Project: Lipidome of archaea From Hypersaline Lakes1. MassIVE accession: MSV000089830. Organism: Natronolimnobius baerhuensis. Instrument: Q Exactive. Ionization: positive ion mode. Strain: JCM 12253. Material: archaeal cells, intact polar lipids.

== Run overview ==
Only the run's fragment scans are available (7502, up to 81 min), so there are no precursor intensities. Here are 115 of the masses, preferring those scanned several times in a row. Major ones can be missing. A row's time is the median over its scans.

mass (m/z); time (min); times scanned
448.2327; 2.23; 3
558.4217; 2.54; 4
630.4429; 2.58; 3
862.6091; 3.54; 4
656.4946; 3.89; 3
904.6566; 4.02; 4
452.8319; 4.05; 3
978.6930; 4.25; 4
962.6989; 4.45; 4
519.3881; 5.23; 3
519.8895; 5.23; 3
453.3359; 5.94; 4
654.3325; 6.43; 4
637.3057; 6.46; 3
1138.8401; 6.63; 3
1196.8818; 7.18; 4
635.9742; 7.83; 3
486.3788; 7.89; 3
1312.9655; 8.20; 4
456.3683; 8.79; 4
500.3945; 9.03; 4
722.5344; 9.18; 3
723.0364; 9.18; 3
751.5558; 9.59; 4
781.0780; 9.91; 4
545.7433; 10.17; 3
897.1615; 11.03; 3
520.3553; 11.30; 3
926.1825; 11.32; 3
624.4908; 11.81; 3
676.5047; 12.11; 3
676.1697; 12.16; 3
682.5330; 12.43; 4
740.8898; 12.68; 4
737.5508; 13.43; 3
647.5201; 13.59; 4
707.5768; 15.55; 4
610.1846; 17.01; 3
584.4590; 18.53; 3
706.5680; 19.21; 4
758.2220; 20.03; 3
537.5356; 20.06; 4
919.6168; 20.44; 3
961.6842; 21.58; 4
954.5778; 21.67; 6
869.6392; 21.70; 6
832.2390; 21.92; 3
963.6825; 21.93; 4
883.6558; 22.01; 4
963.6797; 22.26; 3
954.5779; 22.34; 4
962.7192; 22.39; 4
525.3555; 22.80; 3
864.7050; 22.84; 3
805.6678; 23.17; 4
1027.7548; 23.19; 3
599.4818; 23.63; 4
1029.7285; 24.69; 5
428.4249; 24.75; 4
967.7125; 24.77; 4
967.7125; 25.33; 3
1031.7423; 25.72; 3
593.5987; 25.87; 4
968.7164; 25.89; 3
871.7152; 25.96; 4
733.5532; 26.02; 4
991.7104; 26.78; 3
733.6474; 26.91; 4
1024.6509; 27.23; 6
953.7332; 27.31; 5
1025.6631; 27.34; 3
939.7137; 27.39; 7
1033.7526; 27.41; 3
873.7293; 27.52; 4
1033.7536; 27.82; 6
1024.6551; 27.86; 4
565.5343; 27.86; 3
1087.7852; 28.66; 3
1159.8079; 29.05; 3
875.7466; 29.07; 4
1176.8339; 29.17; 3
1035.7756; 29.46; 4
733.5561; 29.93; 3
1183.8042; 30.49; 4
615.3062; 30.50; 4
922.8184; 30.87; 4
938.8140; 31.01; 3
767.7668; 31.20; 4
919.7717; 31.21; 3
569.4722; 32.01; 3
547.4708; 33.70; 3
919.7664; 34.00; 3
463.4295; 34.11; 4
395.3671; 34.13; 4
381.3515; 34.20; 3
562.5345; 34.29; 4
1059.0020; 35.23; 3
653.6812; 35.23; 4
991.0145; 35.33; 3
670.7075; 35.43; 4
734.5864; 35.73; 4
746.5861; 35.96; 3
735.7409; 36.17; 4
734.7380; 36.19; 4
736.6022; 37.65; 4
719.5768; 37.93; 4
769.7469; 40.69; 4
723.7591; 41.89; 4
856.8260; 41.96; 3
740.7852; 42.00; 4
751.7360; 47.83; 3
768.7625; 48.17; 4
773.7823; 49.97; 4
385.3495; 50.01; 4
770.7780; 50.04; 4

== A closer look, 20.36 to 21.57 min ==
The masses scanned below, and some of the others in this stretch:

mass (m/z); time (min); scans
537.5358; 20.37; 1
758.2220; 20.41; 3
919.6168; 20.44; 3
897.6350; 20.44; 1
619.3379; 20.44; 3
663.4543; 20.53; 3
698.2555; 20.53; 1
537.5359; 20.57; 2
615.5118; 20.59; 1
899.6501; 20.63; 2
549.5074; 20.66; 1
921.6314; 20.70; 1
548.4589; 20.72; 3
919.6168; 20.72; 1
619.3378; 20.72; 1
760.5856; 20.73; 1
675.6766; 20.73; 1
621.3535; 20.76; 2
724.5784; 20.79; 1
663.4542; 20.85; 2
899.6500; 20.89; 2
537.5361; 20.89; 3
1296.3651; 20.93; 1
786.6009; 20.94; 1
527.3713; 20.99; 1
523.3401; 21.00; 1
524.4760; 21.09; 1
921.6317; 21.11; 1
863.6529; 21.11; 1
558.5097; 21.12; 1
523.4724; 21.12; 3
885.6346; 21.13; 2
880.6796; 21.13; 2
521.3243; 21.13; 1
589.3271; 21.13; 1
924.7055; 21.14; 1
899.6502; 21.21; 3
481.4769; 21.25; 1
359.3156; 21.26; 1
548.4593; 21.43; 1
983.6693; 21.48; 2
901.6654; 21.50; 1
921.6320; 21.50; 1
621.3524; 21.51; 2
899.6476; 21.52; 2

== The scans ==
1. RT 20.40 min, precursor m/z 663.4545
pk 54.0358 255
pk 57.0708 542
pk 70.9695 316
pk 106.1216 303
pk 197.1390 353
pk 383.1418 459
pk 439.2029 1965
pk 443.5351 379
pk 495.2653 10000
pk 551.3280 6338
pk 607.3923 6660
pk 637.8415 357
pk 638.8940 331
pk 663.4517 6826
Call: [M+H]+, C42H63O4P, CC(C)(C)c1ccc(OP(=O)(Oc2ccc(C(C)(C)C)cc2C(C)(C)C)Oc2ccc(C(C)(C)C)cc2C(C)(C)C)c(C(C)(C)C)c1, Tris(2,4-di-tert-butylphenyl)phosphate [level 2].
Peak assignments:
663.4517 precursor
607.3923 C38H56O4P+
383.1418 C22H24O4P+

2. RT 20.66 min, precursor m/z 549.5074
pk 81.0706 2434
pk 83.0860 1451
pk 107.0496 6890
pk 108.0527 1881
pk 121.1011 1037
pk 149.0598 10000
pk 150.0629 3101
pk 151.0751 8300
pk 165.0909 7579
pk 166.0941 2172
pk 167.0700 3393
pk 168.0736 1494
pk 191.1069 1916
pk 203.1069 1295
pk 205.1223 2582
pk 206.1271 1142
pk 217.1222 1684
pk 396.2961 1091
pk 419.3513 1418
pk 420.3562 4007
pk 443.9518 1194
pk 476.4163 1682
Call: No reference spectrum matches. Formula: undetermined. Small ions: 121.1011 C9H13+, 107.0496 C7H7O+, 83.0860 C6H11+, 81.0706 C6H9+.

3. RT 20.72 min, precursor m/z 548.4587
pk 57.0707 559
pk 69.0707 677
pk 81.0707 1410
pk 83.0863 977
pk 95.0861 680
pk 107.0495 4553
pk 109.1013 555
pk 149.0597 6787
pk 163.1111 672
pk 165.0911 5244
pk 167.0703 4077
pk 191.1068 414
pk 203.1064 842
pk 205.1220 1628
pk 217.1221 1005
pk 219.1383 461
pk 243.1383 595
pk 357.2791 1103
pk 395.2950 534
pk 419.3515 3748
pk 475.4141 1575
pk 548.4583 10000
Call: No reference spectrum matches. Formula: undetermined. Small ions: 109.1013 C8H13+, 107.0495 C7H7O+, 95.0861 C7H11+, 83.0863 C6H11+, 81.0707 C6H9+, 69.0707 C5H9+, 57.0707 C4H9+.

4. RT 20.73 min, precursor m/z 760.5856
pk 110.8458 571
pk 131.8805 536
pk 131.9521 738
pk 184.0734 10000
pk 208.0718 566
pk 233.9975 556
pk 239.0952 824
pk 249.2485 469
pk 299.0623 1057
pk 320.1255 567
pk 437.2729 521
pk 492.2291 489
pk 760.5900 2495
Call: Level 3: PC 34:1 | C42H82NO8P | [M+H]+.
Peak assignments:
760.5900 precursor
184.0734 C5H15NO4P+

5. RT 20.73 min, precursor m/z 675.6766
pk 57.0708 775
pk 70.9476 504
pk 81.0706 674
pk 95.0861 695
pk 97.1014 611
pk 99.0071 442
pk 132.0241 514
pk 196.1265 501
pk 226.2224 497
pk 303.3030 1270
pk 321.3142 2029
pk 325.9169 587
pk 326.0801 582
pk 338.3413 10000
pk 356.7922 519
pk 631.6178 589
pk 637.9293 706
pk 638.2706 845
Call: The ion at 338.3413 would be the monomer if this is a proton-bound dimer. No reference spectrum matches. Formula: undetermined. Small ions: 97.1014 C7H13+, 95.0861 C7H11+, 81.0706 C6H9+.

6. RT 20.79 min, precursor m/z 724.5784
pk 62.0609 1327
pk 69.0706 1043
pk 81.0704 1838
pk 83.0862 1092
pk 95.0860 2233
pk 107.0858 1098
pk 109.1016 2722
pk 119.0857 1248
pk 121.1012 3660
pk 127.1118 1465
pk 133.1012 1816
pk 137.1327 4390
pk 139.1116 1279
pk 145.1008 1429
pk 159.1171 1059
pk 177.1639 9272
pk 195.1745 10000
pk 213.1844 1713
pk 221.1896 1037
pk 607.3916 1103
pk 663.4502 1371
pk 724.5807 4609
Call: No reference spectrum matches. Formula: undetermined. Small ions: 159.1171 C12H15+, 137.1327 C10H17+, 133.1012 C10H13+, 127.1118 C8H15O+, 121.1012 C9H13+, 119.0857 C9H11+, 109.1016 C8H13+, 107.0858 C8H11+, 95.0860 C7H11+, 83.0862 C6H11+, 81.0704 C6H9+, 69.0706 C5H9+, 62.0609 C2H8NO+.

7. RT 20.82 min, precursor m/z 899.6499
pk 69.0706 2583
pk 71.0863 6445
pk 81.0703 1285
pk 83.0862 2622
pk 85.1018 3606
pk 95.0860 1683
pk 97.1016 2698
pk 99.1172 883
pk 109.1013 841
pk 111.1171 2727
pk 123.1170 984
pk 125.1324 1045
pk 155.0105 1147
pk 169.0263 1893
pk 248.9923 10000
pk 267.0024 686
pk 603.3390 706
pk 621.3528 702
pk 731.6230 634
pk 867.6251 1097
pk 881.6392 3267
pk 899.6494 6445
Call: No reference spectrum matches. Formula: undetermined. Mass differences fit CH4O to 867.6251. Small ions: 123.1170 C9H15+, 111.1171 C8H15+, 109.1013 C8H13+, 99.1172 C7H15+, 97.1016 C7H13+, 95.0860 C7H11+, 85.1018 C6H13+, 83.0862 C6H11+, 81.0703 C6H9+, 71.0863 C5H11+, 69.0706 C5H9+.

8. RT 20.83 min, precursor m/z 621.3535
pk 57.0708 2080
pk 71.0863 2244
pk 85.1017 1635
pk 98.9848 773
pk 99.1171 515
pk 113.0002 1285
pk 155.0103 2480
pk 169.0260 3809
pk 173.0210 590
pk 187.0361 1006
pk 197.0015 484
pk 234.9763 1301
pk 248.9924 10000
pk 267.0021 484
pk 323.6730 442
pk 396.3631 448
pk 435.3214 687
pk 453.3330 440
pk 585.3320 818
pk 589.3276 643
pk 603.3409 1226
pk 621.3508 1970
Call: C27H59O11P2+; most likely C27H58O11P2 as [M+H]+. No structure assigned.
Peak assignments:
621.3508 precursor
589.3276 C26H55O10P2+
585.3320 C27H55O9P2+
248.9924 C4H11O8P2+
197.0015 C8H6O4P+
173.0210 C3H10O6P+
169.0260 C4H10O5P+
155.0103 C3H8O5P+
113.0002 CH6O4P+
99.1171 C7H15+
98.9848 H4O4P+
85.1017 C6H13+
71.0863 C5H11+
57.0708 C4H9+

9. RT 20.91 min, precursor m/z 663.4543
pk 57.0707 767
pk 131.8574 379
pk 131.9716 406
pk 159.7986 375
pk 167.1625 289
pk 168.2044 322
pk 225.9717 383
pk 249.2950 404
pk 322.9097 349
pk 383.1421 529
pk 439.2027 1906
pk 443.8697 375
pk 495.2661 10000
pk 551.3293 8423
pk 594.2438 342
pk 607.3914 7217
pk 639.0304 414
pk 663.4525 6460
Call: Neutral formula C42H63O4P ([M+H]+); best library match Tris(2,4-di-tert-butylphenyl)phosphate, SMILES CC(C)(C)c1ccc(OP(=O)(Oc2ccc(C(C)(C)C)cc2C(C)(C)C)Oc2ccc(C(C)(C)C)cc2C(C)(C)C)c(C(C)(C)C)c1. Compound class: Organic phosphoric acids and derivatives.
Peak assignments:
663.4525 precursor
551.3293 C34H48O4P+
383.1421 C22H24O4P+

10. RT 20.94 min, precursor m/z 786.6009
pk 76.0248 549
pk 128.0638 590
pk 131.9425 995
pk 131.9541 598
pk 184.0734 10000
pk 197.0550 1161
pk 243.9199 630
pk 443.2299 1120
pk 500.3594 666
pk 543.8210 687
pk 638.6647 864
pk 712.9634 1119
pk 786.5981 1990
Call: phosphatidylcholine; PC 36:2; C44H84NO8P; [M+H]+. Only the total of carbons and double bonds is known.
Peak assignments:
786.5981 precursor
184.0734 C5H15NO4P+

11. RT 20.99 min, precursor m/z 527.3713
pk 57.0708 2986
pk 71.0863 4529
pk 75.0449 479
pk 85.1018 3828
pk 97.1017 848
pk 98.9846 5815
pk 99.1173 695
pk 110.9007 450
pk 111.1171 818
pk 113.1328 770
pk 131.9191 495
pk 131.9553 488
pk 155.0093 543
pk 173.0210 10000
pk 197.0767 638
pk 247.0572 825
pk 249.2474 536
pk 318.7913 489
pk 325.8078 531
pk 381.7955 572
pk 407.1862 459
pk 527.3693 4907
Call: C26H56O8P+; most likely C26H55O8P as [M+H]+. No structure assigned.
Peak assignments:
527.3693 precursor
173.0210 C3H10O6P+
113.1328 C8H17+
111.1171 C8H15+
99.1173 C7H15+
98.9846 H4O4P+
97.1017 C7H13+
85.1018 C6H13+
75.0449 C3H7O2+
71.0863 C5H11+
57.0708 C4H9+

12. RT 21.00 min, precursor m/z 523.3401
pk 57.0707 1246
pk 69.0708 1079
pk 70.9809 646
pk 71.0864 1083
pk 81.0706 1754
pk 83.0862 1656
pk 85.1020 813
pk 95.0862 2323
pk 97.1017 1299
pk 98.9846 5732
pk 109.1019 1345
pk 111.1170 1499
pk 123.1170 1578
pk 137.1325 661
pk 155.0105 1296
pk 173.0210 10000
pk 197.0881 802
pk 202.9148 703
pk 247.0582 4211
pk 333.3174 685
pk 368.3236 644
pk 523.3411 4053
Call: C26H52O8P+; most likely C26H51O8P as [M+H]+. No structure assigned. Likely class: Glycerophospholipids.
Peak assignments:
523.3411 precursor
333.3174 C23H41O+
247.0582 C6H16O8P+
173.0210 C3H10O6P+
155.0105 C3H8O5P+
137.1325 C10H17+
123.1170 C9H15+
111.1170 C8H15+
109.1019 C8H13+
98.9846 H4O4P+
97.1017 C7H13+
95.0862 C7H11+
85.1020 C6H13+
83.0862 C6H11+
81.0706 C6H9+
71.0864 C5H11+
69.0708 C5H9+
57.0707 C4H9+

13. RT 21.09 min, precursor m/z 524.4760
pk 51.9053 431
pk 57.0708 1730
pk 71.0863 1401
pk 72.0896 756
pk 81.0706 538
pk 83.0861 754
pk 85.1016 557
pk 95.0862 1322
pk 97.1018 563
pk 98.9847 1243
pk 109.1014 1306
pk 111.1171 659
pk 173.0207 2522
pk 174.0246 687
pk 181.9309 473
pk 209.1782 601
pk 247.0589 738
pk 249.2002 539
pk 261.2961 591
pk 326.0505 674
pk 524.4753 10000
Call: The ion is C33H63O4+. What was isolated is the M+1 isotope of that ion.

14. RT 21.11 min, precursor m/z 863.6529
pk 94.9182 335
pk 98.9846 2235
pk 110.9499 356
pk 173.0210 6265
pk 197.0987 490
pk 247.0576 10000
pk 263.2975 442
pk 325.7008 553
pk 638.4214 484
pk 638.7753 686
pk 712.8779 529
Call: Ion formula probably C51H92O8P+. Another ion of the same compound would help confirm this.

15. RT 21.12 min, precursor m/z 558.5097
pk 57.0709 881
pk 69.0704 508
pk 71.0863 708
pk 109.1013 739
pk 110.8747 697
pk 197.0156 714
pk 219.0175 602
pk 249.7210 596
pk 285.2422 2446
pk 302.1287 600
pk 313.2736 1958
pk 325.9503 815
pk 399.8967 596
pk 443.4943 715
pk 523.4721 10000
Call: DG 14:0_16:0, C33H64O5, [M+NH4]+; diacylglycerol by its class-specific fragments.
Peak assignments:
109.1013 C8H13+
71.0863 C5H11+
69.0704 C5H9+
57.0709 C4H9+

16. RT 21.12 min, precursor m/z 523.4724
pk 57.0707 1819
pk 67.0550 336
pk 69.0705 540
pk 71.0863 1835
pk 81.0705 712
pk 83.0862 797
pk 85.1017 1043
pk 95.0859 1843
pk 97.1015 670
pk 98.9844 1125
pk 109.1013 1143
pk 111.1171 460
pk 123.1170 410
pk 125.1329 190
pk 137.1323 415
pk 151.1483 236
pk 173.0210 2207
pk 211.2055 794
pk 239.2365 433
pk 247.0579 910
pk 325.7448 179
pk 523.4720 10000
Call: The ion is C33H63O4+. Likely class: Glycerolipids.
Peak assignments:
523.4720 precursor
151.1483 C11H19+
137.1323 C10H17+
125.1329 C9H17+
123.1170 C9H15+
111.1171 C8H15+
109.1013 C8H13+
97.1015 C7H13+
95.0859 C7H11+
85.1017 C6H13+
83.0862 C6H11+
81.0705 C6H9+
71.0863 C5H11+
69.0705 C5H9+
67.0550 C5H7+
57.0707 C4H9+

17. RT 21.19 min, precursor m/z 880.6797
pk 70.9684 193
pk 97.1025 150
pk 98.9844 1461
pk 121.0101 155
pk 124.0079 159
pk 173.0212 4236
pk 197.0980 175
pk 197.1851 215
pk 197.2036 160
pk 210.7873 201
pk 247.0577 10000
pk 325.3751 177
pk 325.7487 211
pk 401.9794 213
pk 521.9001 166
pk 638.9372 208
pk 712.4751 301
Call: Ion formula probably C51H95NO8P+.

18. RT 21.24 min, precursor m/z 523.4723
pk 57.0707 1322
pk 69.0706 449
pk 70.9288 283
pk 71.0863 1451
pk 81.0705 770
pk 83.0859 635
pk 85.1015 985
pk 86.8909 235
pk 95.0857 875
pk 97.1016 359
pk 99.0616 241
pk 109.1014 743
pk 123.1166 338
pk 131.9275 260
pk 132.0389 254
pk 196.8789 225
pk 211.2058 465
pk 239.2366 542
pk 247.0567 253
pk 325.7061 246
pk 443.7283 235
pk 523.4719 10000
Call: C33H63O4+; most likely C33H64O5 as [M+H-H2O]+. No structure assigned. Likely class: Glycerolipids.
Peak assignments:
523.4719 precursor
211.2058 C14H27O+
123.1166 C9H15+
109.1014 C8H13+
97.1016 C7H13+
95.0857 C7H11+
85.1015 C6H13+
83.0859 C6H11+
81.0705 C6H9+
71.0863 C5H11+
69.0706 C5H9+
57.0707 C4H9+

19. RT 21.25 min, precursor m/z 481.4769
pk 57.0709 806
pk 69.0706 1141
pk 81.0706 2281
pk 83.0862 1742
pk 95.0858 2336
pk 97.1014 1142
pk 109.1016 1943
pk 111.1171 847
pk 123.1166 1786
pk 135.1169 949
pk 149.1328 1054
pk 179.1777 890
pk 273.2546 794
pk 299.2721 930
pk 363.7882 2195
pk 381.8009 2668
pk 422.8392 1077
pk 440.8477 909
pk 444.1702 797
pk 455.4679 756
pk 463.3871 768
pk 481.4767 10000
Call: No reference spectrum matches. Formula: undetermined. Small ions: 149.1328 C11H17+, 135.1169 C10H15+, 111.1171 C8H15+, 109.1016 C8H13+, 97.1014 C7H13+, 95.0858 C7H11+, 83.0862 C6H11+, 81.0706 C6H9+, 69.0706 C5H9+.

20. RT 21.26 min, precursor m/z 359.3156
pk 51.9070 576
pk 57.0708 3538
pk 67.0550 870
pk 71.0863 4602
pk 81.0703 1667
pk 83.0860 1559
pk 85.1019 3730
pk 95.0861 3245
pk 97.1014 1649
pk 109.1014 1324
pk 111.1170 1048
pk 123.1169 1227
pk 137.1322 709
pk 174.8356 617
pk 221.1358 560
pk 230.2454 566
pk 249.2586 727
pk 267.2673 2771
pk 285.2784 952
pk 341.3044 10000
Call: MG 18:0, C21H42O4, [M+H]+ (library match). Compound class: monoacylglycerol.
Peak assignments:
249.2586 C18H33+
137.1322 C10H17+
123.1169 C9H15+
111.1170 C8H15+
109.1014 C8H13+
97.1014 C7H13+
95.0861 C7H11+
85.1019 C6H13+
83.0860 C6H11+
81.0703 C6H9+
71.0863 C5H11+
67.0550 C5H7+
57.0708 C4H9+

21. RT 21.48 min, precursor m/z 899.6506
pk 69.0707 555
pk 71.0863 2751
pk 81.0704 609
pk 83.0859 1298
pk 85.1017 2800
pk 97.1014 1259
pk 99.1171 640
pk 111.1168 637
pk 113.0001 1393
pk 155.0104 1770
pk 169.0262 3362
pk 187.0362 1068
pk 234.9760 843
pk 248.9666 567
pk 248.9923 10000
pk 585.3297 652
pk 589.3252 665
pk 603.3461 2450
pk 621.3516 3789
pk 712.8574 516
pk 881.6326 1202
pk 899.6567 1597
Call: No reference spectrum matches. Formula: undetermined. Small ions: 111.1168 C8H15+, 99.1171 C7H15+, 97.1014 C7H13+, 85.1017 C6H13+, 83.0859 C6H11+, 81.0704 C6H9+, 71.0863 C5H11+, 69.0707 C5H9+.

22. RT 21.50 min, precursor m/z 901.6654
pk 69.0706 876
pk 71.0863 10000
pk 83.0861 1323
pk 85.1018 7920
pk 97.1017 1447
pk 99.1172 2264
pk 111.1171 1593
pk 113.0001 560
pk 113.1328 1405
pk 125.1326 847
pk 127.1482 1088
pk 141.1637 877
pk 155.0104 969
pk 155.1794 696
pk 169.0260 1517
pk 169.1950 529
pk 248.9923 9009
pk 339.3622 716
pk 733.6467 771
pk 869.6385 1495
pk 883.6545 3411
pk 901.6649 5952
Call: [M+H]+ of C47H98O11P2; a weak lead is PGP-Me, COP(=O)(O)OCC(O)COP(=O)(O)OCC(COCCC(C)CCCC(C)CCCC(C)CCCC(C)C)OCCC(C)CCCC(C)CCCC(C)CCCC(C)C or something close to it.
Peak assignments:
901.6649 precursor
169.1950 C12H25+
169.0260 C4H10O5P+
155.1794 C11H23+
155.0104 C3H8O5P+
141.1637 C10H21+
127.1482 C9H19+
125.1326 C9H17+
113.1328 C8H17+
113.0001 CH6O4P+
111.1171 C8H15+
99.1172 C7H15+
97.1017 C7H13+
85.1018 C6H13+
83.0861 C6H11+
71.0863 C5H11+
69.0706 C5H9+

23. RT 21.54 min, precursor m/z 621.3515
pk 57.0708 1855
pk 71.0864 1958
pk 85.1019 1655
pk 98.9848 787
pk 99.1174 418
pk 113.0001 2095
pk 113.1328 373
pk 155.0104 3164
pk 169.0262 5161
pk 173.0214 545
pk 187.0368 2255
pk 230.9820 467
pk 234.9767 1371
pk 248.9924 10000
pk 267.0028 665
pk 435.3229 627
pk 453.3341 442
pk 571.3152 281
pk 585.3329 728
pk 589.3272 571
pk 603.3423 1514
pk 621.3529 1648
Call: C27H59O11P2+; most likely C27H58O11P2 as [M+H]+. No structure assigned.
Peak assignments:
621.3529 precursor
589.3272 C26H55O10P2+
585.3329 C27H55O9P2+
230.9820 C4H9O7P2+
187.0368 C4H12O6P+
173.0214 C3H10O6P+
169.0262 C4H10O5P+
155.0104 C3H8O5P+
113.0001 CH6O4P+
99.1174 C7H15+
98.9848 H4O4P+
85.1019 C6H13+
71.0864 C5H11+
57.0708 C4H9+

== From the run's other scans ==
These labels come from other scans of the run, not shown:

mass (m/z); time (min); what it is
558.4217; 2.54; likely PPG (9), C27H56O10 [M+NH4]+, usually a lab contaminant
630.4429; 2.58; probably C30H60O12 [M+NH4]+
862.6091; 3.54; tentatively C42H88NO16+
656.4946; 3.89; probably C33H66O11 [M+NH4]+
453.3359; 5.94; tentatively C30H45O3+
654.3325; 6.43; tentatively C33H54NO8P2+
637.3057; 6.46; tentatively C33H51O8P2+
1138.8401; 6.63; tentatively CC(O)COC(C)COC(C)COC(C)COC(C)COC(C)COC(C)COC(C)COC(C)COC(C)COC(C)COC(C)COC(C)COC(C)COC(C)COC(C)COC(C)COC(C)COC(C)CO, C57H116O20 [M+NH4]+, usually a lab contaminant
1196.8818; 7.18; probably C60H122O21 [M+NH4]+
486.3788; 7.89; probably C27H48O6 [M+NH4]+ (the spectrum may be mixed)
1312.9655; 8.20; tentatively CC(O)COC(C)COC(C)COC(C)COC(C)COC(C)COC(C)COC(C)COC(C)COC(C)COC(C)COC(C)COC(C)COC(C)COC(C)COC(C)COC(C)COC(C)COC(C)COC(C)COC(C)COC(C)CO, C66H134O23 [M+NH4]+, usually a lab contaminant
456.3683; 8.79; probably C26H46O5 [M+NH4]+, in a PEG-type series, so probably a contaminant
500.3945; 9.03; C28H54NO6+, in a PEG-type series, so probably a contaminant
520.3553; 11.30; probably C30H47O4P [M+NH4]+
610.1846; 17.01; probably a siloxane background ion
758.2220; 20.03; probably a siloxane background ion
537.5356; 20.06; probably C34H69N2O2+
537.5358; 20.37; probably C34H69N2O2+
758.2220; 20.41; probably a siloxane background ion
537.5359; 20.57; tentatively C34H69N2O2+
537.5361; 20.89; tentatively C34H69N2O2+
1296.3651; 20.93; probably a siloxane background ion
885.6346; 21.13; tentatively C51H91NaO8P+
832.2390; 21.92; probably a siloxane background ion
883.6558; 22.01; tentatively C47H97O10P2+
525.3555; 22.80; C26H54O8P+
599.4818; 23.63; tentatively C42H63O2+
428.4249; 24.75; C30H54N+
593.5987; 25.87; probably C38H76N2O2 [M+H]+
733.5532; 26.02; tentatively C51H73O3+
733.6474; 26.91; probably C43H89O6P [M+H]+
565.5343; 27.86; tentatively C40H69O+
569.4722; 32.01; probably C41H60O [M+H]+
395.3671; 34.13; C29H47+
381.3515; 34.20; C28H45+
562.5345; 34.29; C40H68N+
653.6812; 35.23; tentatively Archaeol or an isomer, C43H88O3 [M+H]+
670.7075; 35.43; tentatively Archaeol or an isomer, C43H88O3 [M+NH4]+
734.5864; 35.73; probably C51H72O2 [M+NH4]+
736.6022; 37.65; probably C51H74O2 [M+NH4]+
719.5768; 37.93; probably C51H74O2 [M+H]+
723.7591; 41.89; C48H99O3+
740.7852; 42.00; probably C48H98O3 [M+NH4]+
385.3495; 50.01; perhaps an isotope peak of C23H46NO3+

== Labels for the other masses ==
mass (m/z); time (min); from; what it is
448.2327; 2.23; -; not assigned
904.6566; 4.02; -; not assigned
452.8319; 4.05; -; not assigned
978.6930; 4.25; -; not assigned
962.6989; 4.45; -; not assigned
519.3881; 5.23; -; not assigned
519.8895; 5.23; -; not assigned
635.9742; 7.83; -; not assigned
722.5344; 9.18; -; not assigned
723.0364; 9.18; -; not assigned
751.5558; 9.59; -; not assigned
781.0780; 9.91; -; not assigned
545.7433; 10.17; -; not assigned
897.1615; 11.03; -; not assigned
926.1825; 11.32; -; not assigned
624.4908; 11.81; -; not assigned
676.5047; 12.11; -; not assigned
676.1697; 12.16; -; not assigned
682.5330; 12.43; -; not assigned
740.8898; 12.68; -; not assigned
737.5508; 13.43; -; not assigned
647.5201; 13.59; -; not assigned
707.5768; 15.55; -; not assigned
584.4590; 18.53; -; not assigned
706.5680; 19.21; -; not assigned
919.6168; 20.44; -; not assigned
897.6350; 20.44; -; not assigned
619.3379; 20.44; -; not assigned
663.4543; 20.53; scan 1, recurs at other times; putatively Tris(2,4-di-tert-butylphenyl)phosphate, C42H63O4P [M+H]+, usually a lab contaminant (perhaps background, or a peak's tail)
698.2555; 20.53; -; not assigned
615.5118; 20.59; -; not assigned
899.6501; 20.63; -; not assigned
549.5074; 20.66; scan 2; not assigned
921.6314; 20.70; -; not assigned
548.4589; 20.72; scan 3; not assigned
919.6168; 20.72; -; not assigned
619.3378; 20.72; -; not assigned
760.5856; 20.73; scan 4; PC 34:1, C42H82NO8P [M+H]+
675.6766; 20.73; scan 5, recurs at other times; not assigned (perhaps background, or a peak's tail)
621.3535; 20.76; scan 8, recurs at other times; probably C27H58O11P2 [M+H]+ (perhaps background, or a peak's tail)
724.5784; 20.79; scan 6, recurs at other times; not assigned (perhaps background, or a peak's tail)
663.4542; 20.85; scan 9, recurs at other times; putatively Tris(2,4-di-tert-butylphenyl)phosphate, C42H63O4P [M+H]+, usually a lab contaminant (perhaps background, or a peak's tail)
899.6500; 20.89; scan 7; not assigned
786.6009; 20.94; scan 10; PC 36:2, C44H84NO8P [M+H]+
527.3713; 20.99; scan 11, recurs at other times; probably C26H55O8P [M+H]+ (perhaps background, or a peak's tail)
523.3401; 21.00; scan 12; probably C26H51O8P [M+H]+
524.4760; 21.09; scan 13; perhaps an isotope peak of C33H63O4+
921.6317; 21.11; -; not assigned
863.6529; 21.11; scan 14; tentatively C51H92O8P+
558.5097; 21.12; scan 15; DG 14:0_16:0, C33H64O5 [M+NH4]+
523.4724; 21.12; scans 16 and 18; probably C33H64O5 [M+H-H2O]+
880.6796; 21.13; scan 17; tentatively C51H95NO8P+
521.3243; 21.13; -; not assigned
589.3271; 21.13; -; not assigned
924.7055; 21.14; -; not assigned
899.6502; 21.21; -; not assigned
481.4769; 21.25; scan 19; not assigned
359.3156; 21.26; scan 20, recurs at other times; putatively MG 18:0, C21H42O4 [M+H]+ (perhaps background, or a peak's tail)
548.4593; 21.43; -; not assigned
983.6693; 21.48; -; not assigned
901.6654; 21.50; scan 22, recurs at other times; tentatively PGP-Me or an isomer, C47H98O11P2 [M+H]+ (perhaps background, or a peak's tail)
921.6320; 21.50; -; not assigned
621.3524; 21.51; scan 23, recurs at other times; probably C27H58O11P2 [M+H]+ (perhaps background, or a peak's tail)
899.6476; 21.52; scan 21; not assigned
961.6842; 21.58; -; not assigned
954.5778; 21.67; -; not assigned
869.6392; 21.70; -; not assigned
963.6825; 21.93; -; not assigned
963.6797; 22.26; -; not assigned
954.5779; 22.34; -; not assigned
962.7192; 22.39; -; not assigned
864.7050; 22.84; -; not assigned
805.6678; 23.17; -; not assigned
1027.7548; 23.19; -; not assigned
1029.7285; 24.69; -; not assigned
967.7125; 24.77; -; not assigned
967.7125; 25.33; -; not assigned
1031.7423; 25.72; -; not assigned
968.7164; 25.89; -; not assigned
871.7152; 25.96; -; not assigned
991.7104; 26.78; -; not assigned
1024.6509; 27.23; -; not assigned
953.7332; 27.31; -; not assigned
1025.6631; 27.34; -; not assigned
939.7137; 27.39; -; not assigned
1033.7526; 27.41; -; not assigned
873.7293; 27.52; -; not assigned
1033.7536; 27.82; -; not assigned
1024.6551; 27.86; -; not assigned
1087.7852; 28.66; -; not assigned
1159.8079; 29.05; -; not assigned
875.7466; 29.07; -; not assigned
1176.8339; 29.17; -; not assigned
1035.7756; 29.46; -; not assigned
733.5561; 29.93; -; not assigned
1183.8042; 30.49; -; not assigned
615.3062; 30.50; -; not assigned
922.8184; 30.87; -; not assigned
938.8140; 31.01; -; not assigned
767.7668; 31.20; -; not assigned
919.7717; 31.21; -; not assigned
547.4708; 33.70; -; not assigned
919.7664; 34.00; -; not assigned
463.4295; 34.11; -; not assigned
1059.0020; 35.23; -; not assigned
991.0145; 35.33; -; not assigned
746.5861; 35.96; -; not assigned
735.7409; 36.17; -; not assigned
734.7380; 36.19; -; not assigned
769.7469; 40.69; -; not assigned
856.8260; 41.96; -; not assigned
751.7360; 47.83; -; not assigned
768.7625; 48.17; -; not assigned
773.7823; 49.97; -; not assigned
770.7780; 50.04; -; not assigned